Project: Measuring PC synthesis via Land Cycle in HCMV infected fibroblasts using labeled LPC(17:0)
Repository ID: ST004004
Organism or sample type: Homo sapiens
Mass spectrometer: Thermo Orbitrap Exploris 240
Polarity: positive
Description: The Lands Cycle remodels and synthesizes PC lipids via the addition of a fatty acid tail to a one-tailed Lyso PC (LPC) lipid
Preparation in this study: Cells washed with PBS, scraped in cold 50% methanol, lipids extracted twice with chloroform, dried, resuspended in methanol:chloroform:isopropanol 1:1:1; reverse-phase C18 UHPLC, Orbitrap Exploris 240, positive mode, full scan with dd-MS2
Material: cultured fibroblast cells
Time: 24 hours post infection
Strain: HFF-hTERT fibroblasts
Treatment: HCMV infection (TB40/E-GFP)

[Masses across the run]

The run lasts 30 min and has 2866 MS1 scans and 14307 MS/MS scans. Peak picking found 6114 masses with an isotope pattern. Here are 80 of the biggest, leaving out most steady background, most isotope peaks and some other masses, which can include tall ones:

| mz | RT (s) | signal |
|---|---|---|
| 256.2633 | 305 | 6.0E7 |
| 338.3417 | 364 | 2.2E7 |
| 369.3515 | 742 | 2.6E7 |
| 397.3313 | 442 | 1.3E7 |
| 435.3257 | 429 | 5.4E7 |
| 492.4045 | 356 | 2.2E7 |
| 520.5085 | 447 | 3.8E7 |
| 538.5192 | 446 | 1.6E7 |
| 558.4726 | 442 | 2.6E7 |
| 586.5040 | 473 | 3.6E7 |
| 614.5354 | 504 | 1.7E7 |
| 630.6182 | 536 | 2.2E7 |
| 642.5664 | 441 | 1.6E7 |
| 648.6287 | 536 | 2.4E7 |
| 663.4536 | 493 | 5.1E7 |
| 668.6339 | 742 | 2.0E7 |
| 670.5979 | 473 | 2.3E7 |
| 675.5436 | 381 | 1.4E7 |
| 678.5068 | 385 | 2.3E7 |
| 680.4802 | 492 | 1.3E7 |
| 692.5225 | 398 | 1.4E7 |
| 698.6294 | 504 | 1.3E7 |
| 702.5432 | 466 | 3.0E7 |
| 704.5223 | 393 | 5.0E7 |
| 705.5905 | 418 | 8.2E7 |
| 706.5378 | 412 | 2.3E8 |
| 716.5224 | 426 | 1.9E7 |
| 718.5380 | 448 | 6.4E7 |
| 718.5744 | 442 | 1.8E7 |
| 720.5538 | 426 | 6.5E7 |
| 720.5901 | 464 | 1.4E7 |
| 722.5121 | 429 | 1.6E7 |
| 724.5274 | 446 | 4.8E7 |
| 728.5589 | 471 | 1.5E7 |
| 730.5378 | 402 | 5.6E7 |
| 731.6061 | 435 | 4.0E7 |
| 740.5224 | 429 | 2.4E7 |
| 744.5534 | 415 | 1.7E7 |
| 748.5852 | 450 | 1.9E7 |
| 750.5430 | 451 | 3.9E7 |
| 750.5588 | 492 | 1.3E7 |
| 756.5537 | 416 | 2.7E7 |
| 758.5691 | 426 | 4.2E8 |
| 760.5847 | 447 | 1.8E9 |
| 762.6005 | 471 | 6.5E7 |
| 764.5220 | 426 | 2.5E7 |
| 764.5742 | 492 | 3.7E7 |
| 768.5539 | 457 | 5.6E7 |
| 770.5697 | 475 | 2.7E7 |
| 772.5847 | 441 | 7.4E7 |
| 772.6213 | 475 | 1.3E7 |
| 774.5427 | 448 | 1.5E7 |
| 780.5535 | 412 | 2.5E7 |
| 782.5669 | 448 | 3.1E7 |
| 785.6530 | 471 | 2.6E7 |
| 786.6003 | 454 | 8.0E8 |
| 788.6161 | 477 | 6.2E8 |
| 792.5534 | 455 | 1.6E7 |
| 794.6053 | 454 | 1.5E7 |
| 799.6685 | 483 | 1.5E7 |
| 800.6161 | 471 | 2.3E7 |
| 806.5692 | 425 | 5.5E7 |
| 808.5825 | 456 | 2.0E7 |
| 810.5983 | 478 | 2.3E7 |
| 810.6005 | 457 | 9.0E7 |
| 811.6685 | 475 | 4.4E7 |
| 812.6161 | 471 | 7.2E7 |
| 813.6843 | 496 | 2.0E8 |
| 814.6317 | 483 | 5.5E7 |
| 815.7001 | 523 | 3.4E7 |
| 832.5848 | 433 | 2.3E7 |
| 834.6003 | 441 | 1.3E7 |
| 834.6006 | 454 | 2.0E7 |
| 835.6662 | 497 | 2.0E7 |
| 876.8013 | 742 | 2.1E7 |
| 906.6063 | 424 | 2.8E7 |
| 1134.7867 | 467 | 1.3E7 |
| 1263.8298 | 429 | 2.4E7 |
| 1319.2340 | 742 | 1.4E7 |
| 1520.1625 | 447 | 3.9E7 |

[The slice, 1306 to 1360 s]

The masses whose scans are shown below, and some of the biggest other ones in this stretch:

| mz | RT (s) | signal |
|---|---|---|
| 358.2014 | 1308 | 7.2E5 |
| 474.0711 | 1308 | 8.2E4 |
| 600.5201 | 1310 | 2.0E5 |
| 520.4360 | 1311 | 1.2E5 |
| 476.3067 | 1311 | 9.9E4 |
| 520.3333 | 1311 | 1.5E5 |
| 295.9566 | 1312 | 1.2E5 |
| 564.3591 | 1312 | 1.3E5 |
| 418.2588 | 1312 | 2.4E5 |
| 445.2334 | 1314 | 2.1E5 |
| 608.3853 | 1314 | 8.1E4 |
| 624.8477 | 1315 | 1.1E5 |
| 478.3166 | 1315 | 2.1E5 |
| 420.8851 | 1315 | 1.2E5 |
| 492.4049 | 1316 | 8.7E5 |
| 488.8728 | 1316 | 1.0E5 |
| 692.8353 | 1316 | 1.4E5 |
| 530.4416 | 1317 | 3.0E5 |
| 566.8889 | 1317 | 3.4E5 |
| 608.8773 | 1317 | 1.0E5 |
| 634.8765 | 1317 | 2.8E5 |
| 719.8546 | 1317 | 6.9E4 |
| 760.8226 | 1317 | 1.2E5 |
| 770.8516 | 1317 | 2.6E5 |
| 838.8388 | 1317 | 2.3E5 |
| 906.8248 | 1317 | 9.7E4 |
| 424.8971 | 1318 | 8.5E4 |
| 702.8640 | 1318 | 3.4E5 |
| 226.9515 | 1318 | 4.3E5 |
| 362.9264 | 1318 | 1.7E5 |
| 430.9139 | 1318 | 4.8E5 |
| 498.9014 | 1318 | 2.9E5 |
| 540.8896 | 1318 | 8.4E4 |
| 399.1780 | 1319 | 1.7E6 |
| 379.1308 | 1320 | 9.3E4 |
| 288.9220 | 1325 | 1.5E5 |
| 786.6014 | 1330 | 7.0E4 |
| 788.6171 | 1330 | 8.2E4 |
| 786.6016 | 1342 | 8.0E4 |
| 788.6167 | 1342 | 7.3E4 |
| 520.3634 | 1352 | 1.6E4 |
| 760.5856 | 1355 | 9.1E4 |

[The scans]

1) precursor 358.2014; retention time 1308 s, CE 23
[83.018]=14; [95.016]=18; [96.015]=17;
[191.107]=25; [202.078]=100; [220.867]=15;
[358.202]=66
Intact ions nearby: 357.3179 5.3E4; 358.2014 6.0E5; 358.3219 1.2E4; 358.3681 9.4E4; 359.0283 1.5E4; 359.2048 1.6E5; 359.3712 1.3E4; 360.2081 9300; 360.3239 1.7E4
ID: Tentative composition C21H28NO4+. This scan alone may not settle the call.

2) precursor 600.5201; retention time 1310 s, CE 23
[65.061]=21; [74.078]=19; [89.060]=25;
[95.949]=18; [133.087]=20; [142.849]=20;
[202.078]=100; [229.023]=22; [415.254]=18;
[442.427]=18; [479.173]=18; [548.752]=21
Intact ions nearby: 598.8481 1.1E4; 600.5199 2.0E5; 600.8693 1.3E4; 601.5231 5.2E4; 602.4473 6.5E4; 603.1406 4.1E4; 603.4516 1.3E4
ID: Tentative composition C35H70NO6+. The call may need more than this one scan.

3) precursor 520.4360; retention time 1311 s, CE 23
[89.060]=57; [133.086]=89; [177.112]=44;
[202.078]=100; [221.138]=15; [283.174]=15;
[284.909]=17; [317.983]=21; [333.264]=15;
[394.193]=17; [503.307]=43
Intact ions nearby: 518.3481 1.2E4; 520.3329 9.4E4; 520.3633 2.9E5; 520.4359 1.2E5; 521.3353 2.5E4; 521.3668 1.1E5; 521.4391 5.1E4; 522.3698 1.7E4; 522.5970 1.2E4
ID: Tentative composition C32H58NO4+. The spectrum may be mixed.

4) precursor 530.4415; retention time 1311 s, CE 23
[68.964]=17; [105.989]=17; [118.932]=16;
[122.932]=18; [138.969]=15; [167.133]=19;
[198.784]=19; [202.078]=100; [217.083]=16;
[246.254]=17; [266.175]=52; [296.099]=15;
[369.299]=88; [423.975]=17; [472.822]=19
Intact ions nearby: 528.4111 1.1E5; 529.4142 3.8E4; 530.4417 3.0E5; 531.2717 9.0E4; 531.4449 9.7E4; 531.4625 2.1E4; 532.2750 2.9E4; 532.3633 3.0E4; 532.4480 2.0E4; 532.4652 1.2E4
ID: Tentative composition C30H60NO6+.

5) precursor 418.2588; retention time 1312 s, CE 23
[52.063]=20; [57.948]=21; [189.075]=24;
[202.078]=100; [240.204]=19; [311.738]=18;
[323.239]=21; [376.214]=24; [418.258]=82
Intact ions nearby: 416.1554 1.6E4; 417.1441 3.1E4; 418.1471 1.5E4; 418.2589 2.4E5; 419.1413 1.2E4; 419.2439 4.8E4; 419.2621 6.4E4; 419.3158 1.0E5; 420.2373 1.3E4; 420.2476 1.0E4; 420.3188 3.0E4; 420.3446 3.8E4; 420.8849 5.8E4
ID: Formula candidates: C24H36NO5+ 0.41. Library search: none.

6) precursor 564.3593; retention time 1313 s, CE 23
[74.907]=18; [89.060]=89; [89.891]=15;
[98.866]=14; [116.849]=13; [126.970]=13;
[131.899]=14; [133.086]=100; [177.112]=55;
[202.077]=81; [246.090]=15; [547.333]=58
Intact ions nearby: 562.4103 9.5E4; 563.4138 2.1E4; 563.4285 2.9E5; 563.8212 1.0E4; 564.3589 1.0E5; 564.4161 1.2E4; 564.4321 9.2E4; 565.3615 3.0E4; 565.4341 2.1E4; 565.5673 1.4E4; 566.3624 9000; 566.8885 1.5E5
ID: Mass differences fit NH3 to 547.333. Tentatively dodecaethylene glycol, OCCOCCOCCOCCOCCOCCOCCOCCOCCOCCOCCOCCO (C24H50O13, [M+NH4]+). (p = 0.59) The spectrum may be mixed.
Candidates for C24H50O13 [M+NH4]+, with the chance of each: dodecaethylene glycol, OCCOCCOCCOCCOCCOCCOCCOCCOCCOCCOCCOCCO: 59%; other: 41%

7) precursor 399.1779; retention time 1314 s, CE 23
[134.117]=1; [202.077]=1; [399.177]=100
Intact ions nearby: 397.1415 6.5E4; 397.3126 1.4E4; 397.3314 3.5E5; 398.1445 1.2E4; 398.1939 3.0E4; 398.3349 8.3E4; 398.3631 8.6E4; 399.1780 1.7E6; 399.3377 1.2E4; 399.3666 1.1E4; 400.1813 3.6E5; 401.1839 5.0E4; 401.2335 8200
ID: Tentative composition C21H28NaO6+. Another ion of the same compound would help confirm this. (p = 0.81)

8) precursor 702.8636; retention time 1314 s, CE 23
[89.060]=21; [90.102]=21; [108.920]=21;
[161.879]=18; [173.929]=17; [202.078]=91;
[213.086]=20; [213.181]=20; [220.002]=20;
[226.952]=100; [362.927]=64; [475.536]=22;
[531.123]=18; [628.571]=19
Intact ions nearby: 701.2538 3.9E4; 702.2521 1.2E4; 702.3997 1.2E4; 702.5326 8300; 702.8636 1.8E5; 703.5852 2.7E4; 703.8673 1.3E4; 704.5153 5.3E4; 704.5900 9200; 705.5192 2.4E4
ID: Likely salt cluster ion. This scan alone may not settle the call. (p = 0.81)

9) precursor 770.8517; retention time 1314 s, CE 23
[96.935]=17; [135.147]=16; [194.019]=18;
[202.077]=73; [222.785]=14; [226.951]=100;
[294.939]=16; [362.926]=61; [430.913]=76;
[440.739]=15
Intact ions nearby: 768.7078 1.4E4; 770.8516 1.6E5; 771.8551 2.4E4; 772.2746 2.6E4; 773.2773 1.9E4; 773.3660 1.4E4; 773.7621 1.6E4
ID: Likely salt cluster ion. (p = 0.56)

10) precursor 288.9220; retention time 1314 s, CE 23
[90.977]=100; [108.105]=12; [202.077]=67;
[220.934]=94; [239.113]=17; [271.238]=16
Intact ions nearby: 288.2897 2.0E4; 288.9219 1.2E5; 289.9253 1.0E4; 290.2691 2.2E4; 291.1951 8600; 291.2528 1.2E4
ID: Likely inorganic or metal-containing ion. This scan alone may not settle the call. (p = 0.78)

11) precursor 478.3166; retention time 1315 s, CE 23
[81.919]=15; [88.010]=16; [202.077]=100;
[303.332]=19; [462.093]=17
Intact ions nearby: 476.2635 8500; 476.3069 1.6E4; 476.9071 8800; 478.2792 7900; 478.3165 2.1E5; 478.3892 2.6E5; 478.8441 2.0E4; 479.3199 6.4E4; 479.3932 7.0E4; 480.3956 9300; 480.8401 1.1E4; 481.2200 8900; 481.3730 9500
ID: Formula candidates: C27H44NO6+ 0.08. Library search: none. The spectrum may be mixed.

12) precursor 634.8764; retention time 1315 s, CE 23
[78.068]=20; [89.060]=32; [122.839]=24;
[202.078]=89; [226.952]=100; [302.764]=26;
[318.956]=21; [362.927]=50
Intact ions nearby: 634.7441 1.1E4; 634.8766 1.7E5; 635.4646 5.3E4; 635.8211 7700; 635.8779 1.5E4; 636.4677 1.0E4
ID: Likely salt cluster ion. (p = 0.65)

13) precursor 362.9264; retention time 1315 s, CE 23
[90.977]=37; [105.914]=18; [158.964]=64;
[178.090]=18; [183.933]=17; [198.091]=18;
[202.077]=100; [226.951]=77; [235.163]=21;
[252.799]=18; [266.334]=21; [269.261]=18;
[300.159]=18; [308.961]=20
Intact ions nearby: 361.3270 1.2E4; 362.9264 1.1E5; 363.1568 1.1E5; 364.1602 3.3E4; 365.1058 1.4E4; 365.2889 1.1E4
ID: Likely salt cluster ion. This scan alone may not settle the call. (p = 0.78)

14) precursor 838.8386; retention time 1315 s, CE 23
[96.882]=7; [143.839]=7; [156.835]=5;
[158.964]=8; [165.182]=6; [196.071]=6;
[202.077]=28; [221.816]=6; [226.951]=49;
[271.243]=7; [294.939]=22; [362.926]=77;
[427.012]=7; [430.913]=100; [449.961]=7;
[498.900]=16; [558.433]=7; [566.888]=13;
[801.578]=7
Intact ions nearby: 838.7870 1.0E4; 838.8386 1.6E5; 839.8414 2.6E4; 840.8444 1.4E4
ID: Likely salt cluster ion. (p = 0.71)

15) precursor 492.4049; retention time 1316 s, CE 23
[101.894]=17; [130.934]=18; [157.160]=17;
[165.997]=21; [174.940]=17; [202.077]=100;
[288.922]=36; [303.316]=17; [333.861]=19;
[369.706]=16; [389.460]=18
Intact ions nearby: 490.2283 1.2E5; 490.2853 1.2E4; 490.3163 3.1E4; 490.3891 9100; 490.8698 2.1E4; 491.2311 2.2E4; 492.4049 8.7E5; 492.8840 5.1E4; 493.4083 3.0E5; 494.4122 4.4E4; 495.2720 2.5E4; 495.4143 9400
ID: Tentative composition C30H54NO4+. This scan alone may not settle the call. Some main peaks are unassigned, so the spectrum may be mixed.

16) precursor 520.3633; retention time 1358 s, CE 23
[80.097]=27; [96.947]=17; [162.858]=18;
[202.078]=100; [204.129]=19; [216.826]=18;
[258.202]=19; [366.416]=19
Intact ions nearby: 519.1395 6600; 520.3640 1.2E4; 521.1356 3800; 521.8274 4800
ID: Tentative composition C30H50NO6+. Some main peaks are unassigned, so the spectrum may be mixed.

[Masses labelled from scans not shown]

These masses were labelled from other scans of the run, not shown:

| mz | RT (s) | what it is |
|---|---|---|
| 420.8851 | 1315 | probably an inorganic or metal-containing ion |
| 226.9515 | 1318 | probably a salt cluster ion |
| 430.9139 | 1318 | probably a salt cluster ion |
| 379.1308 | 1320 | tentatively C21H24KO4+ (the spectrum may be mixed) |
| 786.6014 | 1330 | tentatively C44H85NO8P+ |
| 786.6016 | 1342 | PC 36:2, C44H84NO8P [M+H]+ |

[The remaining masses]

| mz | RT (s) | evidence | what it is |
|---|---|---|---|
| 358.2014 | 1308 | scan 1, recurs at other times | tentatively C21H28NO4+ (perhaps background, or a peak's tail) |
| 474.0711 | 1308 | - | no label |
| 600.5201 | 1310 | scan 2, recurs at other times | tentatively C35H70NO6+ (perhaps background, or a peak's tail) |
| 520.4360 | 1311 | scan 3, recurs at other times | tentatively C32H58NO4+ (the spectrum may be mixed) (perhaps background, or a peak's tail) |
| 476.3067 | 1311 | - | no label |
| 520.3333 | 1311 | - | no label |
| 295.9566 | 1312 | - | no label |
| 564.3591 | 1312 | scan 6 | tentatively dodecaethylene glycol, C24H50O13 [M+NH4]+ (the spectrum may be mixed), usually a lab contaminant |
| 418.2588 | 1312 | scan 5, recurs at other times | no label (perhaps background, or a peak's tail) |
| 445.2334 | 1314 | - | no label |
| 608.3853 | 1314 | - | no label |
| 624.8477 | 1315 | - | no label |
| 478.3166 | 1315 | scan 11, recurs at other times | no label (perhaps background, or a peak's tail) |
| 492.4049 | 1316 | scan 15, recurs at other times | tentatively C30H54NO4+ (the spectrum may be mixed) (perhaps background, or a peak's tail) |
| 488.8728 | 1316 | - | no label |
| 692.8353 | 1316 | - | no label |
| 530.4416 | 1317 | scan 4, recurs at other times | tentatively C30H60NO6+ (perhaps background, or a peak's tail) |
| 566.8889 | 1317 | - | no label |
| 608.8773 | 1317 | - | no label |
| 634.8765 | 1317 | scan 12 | probably a salt cluster ion |
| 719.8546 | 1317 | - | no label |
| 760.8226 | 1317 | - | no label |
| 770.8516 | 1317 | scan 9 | probably a salt cluster ion |
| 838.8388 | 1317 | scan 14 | probably a salt cluster ion |
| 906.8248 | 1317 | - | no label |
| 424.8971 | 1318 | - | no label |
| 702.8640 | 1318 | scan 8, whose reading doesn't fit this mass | no label |
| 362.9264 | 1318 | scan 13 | probably a salt cluster ion |
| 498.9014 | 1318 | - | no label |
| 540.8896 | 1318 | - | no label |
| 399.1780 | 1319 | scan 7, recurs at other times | tentatively C21H28NaO6+ (perhaps background, or a peak's tail) |
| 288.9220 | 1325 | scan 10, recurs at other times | probably an inorganic or metal-containing ion (perhaps background, or a peak's tail) |
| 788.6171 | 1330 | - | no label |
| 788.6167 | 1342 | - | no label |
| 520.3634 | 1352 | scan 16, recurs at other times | tentatively C30H50NO6+ (the spectrum may be mixed) (perhaps background, or a peak's tail) |
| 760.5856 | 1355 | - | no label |